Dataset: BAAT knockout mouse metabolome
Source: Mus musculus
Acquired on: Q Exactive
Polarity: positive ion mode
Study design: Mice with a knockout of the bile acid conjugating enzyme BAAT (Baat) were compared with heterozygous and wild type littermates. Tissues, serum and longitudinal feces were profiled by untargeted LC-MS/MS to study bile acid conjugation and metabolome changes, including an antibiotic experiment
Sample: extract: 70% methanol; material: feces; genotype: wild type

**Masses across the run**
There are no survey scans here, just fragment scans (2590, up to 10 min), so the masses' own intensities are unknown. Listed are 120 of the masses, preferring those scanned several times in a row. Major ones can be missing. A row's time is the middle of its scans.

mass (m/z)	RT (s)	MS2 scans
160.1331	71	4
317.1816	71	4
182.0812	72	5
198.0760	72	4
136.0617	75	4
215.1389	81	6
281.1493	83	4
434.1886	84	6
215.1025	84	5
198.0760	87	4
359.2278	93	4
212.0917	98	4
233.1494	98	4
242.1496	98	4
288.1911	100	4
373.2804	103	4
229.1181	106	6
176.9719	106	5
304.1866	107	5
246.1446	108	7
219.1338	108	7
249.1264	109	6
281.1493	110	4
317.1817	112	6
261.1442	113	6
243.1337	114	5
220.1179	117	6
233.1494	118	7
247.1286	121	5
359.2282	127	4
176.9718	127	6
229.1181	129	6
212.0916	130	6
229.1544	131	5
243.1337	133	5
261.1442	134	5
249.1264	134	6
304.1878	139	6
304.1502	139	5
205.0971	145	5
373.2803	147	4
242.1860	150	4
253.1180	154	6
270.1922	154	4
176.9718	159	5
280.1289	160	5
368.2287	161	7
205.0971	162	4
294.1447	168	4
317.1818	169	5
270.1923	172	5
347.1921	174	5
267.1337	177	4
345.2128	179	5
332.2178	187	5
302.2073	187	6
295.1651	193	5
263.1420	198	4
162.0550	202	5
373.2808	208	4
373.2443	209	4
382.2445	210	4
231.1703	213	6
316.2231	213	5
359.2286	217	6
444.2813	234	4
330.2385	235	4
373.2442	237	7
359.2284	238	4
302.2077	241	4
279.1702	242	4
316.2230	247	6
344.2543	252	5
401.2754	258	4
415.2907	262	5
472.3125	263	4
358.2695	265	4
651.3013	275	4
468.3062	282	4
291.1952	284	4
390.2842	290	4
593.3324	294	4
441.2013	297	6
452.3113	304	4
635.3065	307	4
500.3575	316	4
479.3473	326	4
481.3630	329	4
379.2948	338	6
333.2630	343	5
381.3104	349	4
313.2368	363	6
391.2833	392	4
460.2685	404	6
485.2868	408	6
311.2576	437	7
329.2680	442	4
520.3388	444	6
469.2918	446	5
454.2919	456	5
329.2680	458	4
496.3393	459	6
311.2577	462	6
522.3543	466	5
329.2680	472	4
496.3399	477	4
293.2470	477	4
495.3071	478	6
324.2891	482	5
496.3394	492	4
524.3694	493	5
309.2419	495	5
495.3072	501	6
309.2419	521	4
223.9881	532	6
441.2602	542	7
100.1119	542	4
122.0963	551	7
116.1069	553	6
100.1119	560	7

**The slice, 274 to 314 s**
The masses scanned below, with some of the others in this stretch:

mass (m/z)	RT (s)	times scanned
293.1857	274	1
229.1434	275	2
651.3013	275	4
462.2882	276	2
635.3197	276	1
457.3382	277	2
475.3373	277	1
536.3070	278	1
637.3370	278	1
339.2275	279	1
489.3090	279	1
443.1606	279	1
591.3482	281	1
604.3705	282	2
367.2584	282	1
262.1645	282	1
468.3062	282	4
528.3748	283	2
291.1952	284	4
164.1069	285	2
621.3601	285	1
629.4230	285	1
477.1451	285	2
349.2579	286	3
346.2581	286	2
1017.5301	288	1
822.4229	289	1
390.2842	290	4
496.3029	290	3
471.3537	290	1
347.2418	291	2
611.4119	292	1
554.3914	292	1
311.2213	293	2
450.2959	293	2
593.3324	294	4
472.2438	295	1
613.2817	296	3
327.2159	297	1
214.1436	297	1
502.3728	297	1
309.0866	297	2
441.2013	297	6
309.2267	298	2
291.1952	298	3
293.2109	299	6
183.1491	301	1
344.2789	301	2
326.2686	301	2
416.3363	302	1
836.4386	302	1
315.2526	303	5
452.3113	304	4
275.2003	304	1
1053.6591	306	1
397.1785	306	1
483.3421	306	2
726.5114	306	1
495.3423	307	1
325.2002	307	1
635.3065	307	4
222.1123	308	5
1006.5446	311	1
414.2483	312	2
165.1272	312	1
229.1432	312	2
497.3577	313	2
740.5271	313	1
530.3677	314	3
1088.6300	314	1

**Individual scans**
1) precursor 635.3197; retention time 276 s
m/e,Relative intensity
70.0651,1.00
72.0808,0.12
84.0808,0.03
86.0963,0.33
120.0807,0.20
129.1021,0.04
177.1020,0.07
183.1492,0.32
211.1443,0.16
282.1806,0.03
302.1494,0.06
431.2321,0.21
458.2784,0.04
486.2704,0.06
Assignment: Likely formula C30H46N6O7S ([M+H]+, ion C30H47N6O7S+). Likely class: Polypeptides.

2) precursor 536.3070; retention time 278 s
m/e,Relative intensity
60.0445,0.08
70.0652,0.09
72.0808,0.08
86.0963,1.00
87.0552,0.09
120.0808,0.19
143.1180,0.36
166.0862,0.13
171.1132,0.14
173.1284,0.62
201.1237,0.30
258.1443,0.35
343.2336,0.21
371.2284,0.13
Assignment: Likely formula C26H41N5O7 ([M+H]+, ion C26H42N5O7+).

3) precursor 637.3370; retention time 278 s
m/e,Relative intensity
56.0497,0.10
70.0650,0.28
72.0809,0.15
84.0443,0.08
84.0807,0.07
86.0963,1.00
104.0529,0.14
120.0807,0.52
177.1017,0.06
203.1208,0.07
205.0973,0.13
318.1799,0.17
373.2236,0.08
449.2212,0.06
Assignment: Small ions: 120.0807 C8H10N+, 86.0963 C5H12N+, 72.0809 C4H10N+, 70.0650 C4H8N+, 56.0497 C3H6N+. Often a marker: 120.0807 (phenylalanine immonium), 86.0963 (leucine or isoleucine immonium), 70.0650 (proline immonium); isomers are possible. Formula: undetermined. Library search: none.

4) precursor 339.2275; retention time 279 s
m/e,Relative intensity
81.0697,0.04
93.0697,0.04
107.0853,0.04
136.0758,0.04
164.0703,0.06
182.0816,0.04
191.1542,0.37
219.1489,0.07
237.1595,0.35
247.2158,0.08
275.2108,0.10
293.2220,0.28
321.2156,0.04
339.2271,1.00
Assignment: Composition C18H31N2O4+; not identified further.

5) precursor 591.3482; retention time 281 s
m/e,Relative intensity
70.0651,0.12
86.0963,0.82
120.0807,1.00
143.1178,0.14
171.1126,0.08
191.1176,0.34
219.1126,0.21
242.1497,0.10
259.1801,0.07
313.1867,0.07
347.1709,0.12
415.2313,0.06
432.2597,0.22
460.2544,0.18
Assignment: Tentatively CCC(C)C(NC(=O)C(C)NC(=O)C(Cc1ccccc1)NC(=O)CNC(=O)C(C)N)C(=O)NC(CC(C)C)C(=O)O or a related isomer (C29H46N6O7, [M+H]+).

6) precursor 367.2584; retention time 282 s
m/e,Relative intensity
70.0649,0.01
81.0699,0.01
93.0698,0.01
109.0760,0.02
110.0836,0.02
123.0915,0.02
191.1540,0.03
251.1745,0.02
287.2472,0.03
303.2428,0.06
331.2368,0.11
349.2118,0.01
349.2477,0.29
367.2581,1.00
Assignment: Peaks explained: 349.2477 C20H33N2O3+, 331.2368 C20H31N2O2+, 303.2428 C19H31N2O+, 287.2472 C19H31N2+, 191.1540 C12H19N2+, 123.0915 C7H11N2+. Likely formula C20H34N2O4 ([M+H]+, ion C20H35N2O4+).

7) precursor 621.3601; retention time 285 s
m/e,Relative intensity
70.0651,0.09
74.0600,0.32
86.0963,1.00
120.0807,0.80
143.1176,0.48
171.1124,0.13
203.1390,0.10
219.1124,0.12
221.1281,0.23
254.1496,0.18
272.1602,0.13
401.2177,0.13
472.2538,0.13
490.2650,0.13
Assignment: Likely formula C30H48N6O8 ([M+H]+, ion C30H49N6O8+).

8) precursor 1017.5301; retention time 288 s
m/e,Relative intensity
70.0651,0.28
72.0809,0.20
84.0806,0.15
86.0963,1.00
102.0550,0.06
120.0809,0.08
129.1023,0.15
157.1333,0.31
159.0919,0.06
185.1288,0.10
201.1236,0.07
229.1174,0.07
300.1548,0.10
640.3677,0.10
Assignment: Small ions: 157.1333 C8H17N2O+, 129.1023 C6H13N2O+, 86.0963 C5H12N+, 72.0809 C4H10N+, 70.0651 C4H8N+. Often a marker: 86.0963 (leucine or isoleucine immonium), 70.0651 (proline immonium); isomers are possible. Formula: undetermined. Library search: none.

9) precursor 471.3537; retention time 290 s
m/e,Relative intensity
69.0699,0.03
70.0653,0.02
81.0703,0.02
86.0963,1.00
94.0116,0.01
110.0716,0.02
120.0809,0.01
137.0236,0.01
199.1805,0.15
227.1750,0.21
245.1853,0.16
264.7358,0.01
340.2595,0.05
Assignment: Likely formula C24H46N4O5 ([M+H]+, ion C24H47N4O5+).

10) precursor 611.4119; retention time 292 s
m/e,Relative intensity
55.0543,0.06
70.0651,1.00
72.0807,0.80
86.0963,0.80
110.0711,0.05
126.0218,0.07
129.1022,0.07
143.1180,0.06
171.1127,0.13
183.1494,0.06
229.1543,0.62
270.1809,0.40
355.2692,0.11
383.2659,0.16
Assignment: Likely formula C30H54N6O7 ([M+H]+, ion C30H55N6O7+).

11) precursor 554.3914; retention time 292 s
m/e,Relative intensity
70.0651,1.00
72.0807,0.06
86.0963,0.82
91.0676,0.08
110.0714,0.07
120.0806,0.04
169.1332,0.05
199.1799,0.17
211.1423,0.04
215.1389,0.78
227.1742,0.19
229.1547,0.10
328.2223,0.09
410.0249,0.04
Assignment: Peaks explained: 328.2223 C16H30N3O4+, 229.1547 C11H21N2O3+, 215.1389 C10H19N2O3+, 199.1799 C11H23N2O+, 86.0963 C5H12N+, 70.0651 C4H8N+. Likely formula C28H51N5O6 ([M+H]+, ion C28H52N5O6+).

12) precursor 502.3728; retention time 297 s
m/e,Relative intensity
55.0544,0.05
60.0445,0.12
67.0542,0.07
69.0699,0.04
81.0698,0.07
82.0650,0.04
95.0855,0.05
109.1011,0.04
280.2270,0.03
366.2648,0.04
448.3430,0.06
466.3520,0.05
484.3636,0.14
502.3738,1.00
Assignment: Ion formula probably C27H52NO7+.

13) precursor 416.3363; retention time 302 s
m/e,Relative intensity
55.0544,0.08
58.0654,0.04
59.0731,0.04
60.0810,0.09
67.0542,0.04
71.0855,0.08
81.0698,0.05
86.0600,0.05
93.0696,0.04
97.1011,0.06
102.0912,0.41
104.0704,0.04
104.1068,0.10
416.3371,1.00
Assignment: Ion formula probably C23H46NO5+.

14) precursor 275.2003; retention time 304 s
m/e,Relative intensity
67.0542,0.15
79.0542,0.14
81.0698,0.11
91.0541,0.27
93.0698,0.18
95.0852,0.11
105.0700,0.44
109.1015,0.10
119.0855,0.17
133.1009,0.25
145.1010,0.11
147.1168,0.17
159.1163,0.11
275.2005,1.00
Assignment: Composition C18H27O2+; not identified further.

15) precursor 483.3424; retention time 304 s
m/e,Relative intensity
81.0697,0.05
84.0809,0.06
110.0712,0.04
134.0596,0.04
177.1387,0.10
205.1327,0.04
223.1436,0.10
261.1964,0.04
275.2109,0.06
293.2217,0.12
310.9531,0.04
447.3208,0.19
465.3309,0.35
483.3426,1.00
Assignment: Peaks explained: 465.3309 C26H45N2O5+, 447.3208 C26H43N2O4+, 293.2217 C17H29N2O2+, 223.1436 C12H19N2O2+. Ion formula probably C26H47N2O6+.

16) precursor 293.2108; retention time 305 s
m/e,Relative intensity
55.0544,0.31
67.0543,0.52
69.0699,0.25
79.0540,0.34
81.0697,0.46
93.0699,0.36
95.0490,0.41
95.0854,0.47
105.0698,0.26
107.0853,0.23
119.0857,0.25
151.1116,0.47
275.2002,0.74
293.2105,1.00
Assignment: Formula only (level 4): ion C18H29O3+; adduct uncertain.

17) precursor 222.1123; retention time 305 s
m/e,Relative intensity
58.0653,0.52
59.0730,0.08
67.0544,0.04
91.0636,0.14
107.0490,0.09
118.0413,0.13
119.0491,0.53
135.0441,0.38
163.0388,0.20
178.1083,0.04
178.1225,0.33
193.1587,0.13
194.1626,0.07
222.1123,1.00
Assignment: Peaks explained: 119.0491 C8H7O+, 58.0653 C3H8N+. Composition C12H16NO3+; not identified further.

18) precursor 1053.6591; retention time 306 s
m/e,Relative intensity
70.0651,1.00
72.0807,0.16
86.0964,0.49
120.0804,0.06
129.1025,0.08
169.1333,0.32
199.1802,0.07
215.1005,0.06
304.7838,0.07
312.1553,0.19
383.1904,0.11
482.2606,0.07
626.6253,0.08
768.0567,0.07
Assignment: Small ions: 169.1333 C9H17N2O+, 129.1025 C6H13N2O+, 86.0964 C5H12N+, 72.0807 C4H10N+, 70.0651 C4H8N+. Often a marker: 86.0964 (leucine or isoleucine immonium), 70.0651 (proline immonium); isomers are possible. Formula: undetermined. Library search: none.

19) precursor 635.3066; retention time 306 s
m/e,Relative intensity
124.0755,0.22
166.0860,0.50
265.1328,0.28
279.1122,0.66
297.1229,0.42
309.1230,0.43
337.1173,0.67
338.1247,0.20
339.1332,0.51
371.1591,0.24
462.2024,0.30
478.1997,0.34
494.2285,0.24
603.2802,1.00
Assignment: Likely formula C34H42N4O8 ([M+H]+, ion C34H43N4O8+). Likely class: Tetrapyrroles and derivatives.
Structure candidates for C34H42N4O8 [M+H]+, most likely first:
  CCC1=C(C)C(=O)NC1Cc1[nH]c2c(c1C)C(=O)C(C(=O)OC)C2c1[nH]c(CC2NC(=O)C(CCO)=C2C)c(C)c1CCC(=O)O (in silico): 7%
  C=CC1=C(C)C(Cc2[nH]c(C3c4[nH]c(CC5NC(=O)C(C)C5CCO)c(C)c4C(=O)C3C(=O)OC)c(CCC(=O)O)c2C)NC1=O (in silico): 3%
  none of these: 90%

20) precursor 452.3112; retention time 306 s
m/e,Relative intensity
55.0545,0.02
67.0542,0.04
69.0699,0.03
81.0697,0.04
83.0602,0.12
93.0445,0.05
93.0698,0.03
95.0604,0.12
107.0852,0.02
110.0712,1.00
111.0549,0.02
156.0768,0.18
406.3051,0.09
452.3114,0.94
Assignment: Likely formula C24H41N3O5 ([M+H]+, ion C24H42N3O5+).
Structure candidates for C24H41N3O5 [M+H]+, most likely first:
  O=C(O)CCCCCCCCCCCCCCCCC(=O)NC(Cc1cnc[nH]1)C(=O)O (in silico): 9%
  O=C(CCCCCCCC1OC1CCCCCCCCO)NC(Cc1cnc[nH]1)C(=O)O (in silico): 5%
  none of these: 86%

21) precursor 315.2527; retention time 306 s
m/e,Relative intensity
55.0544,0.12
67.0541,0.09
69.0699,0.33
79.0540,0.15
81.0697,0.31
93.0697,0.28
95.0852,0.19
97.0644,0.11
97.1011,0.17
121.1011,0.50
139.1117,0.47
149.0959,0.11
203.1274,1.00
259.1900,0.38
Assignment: C18H34O4, seen as [M+H]+. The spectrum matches Dibutyl sebacate, CCCCOC(=O)CCCCCCCCC(=O)OCCCC (MSI level 2).

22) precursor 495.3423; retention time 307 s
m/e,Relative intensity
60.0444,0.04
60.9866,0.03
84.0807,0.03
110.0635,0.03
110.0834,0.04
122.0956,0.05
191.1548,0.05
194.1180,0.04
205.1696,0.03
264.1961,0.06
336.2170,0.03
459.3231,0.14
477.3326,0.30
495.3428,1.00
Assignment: Losses from the precursor: H2O to 477.3326. Ion formula probably C27H47N2O6+. This scan alone may not settle the call.

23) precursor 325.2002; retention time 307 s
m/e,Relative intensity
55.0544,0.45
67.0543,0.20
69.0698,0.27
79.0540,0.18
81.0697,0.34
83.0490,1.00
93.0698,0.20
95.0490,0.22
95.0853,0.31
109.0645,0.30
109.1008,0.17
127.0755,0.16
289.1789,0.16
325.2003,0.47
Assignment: Assigned ions: 95.0853 C7H11+, 83.0490 C5H7O+, 81.0697 C6H9+, 55.0544 C4H7+. Composition C18H29O5+; not identified further.

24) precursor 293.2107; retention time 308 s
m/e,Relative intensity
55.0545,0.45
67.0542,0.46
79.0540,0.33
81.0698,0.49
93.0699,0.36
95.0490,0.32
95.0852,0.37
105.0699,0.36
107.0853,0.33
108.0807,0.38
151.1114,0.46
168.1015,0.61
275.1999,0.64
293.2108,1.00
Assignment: Assigned ions: 275.1999 C18H27O2+, 151.1114 C10H15O+, 81.0698 C6H9+. Composition C18H29O3+; not identified further. Likely class: Fatty Acyls.

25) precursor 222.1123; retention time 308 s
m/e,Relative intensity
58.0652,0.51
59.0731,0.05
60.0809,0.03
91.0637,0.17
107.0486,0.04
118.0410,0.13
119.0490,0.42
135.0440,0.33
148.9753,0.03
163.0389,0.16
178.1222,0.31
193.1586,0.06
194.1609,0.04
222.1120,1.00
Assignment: Composition C12H16NO3+; not identified further.

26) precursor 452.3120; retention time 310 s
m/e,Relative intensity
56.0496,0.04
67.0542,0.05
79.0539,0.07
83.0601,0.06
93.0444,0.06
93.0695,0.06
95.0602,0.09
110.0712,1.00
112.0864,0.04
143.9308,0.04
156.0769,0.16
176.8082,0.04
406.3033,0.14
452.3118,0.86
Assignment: Likely formula C24H41N3O5 ([M+H]+, ion C24H42N3O5+).
Structure candidates for C24H41N3O5 [M+H]+, most likely first:
  O=C(O)CCCCCCCCCCCCCCCCC(=O)NC(Cc1cnc[nH]1)C(=O)O (in silico): 9%
  O=C(CCCCCCCC1OC1CCCCCCCCO)NC(Cc1cnc[nH]1)C(=O)O (in silico): 5%
  none of these: 86%

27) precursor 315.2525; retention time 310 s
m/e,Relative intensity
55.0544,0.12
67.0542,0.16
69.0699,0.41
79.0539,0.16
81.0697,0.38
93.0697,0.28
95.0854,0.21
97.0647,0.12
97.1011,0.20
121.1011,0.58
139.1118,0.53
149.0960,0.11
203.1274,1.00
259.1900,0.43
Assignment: Fragment formulas: 203.1274 C10H19O4+, 121.1011 C9H13+. C18H34O4, seen as [M+H]+. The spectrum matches Dibutyl sebacate, O(CCCC)C(=O)CCCCCCCCC(=O)OCCCC (MSI level 2).

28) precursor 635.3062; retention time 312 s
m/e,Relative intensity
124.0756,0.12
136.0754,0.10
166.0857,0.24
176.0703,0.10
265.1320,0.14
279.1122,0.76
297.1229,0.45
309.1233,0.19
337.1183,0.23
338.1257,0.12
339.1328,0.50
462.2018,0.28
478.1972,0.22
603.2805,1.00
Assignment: Likely formula C34H42N4O8 ([M+H]+, ion C34H43N4O8+).
Structure candidates for C34H42N4O8 [M+H]+, most likely first:
  CCC1=C(C)C(=O)NC1Cc1[nH]c2c(c1C)C(=O)C(C(=O)OC)C2c1[nH]c(CC2NC(=O)C(CCO)=C2C)c(C)c1CCC(=O)O (in silico): 7%
  C=CC1=C(C)C(Cc2[nH]c(C3c4[nH]c(CC5NC(=O)C(C)C5CCO)c(C)c4C(=O)C3C(=O)OC)c(CCC(=O)O)c2C)NC1=O (in silico): 3%
  none of these: 90%

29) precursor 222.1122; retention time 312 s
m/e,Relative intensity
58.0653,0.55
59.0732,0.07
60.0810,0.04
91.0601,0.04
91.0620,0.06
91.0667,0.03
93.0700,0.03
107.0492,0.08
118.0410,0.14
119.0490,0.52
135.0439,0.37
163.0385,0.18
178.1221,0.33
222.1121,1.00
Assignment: Assigned ions: 135.0439 C8H7O2+, 119.0490 C8H7O+, 58.0653 C3H8N+. Composition C12H16NO3+; not identified further.

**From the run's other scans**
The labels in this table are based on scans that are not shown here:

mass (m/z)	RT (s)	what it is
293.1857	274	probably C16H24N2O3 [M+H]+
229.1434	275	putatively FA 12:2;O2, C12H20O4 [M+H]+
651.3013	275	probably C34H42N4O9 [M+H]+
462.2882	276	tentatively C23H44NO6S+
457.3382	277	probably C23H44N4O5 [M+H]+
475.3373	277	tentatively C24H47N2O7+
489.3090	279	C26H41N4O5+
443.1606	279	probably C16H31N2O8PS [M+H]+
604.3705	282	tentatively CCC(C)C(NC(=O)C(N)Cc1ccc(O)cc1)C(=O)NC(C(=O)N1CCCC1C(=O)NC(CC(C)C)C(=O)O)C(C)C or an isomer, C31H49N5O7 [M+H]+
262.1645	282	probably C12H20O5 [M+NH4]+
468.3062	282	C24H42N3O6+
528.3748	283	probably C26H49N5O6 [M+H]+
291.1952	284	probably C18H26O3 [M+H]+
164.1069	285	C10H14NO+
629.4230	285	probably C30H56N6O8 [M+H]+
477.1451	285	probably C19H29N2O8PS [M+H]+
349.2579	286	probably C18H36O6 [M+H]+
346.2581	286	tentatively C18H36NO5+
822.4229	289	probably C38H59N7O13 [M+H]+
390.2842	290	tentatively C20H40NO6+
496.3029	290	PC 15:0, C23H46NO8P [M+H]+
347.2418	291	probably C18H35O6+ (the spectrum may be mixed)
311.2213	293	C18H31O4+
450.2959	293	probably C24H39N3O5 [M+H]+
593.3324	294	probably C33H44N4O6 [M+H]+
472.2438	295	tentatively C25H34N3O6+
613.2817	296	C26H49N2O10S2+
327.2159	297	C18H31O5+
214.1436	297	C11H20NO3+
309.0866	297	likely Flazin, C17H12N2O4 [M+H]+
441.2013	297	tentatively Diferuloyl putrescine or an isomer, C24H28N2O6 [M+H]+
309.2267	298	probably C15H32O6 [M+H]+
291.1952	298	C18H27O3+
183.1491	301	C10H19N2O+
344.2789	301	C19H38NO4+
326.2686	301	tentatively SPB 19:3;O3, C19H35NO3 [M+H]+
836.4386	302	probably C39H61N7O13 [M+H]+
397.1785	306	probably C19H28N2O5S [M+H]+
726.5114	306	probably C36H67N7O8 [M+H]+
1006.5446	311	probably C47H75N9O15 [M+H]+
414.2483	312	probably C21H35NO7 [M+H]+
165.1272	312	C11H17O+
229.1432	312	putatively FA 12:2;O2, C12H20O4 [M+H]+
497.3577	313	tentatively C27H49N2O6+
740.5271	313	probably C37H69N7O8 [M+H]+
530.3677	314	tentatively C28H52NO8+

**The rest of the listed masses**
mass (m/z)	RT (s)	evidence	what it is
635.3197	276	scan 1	probably C30H46N6O7S [M+H]+
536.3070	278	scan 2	probably C26H41N5O7 [M+H]+
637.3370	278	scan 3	unknown
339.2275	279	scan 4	C18H31N2O4+
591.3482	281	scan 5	tentatively CCC(C)C(NC(=O)C(C)NC(=O)C(Cc1ccccc1)NC(=O)CNC(=O)C(C)N)C(=O)NC(CC(C)C)C(=O)O or an isomer, C29H46N6O7 [M+H]+
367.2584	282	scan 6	probably C20H34N2O4 [M+H]+
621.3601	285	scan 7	probably C30H48N6O8 [M+H]+
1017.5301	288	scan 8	unknown
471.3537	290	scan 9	probably C24H46N4O5 [M+H]+
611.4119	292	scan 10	probably C30H54N6O7 [M+H]+
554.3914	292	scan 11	probably C28H51N5O6 [M+H]+
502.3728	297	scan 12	tentatively C27H52NO7+
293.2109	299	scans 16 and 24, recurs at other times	C18H29O3+ (perhaps background, or a peak's tail)
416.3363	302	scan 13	tentatively C23H46NO5+
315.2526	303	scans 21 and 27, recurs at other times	putatively Dibutyl sebacate, C18H34O4 [M+H]+, usually a lab contaminant (perhaps background, or a peak's tail)
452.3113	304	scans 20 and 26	probably C24H41N3O5 [M+H]+
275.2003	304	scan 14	C18H27O2+
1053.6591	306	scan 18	unknown
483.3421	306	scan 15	tentatively C26H47N2O6+
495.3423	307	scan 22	tentatively C27H47N2O6+
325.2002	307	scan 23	C18H29O5+
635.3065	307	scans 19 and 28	probably C34H42N4O8 [M+H]+
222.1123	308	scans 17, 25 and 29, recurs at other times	C12H16NO3+ (perhaps background, or a peak's tail)
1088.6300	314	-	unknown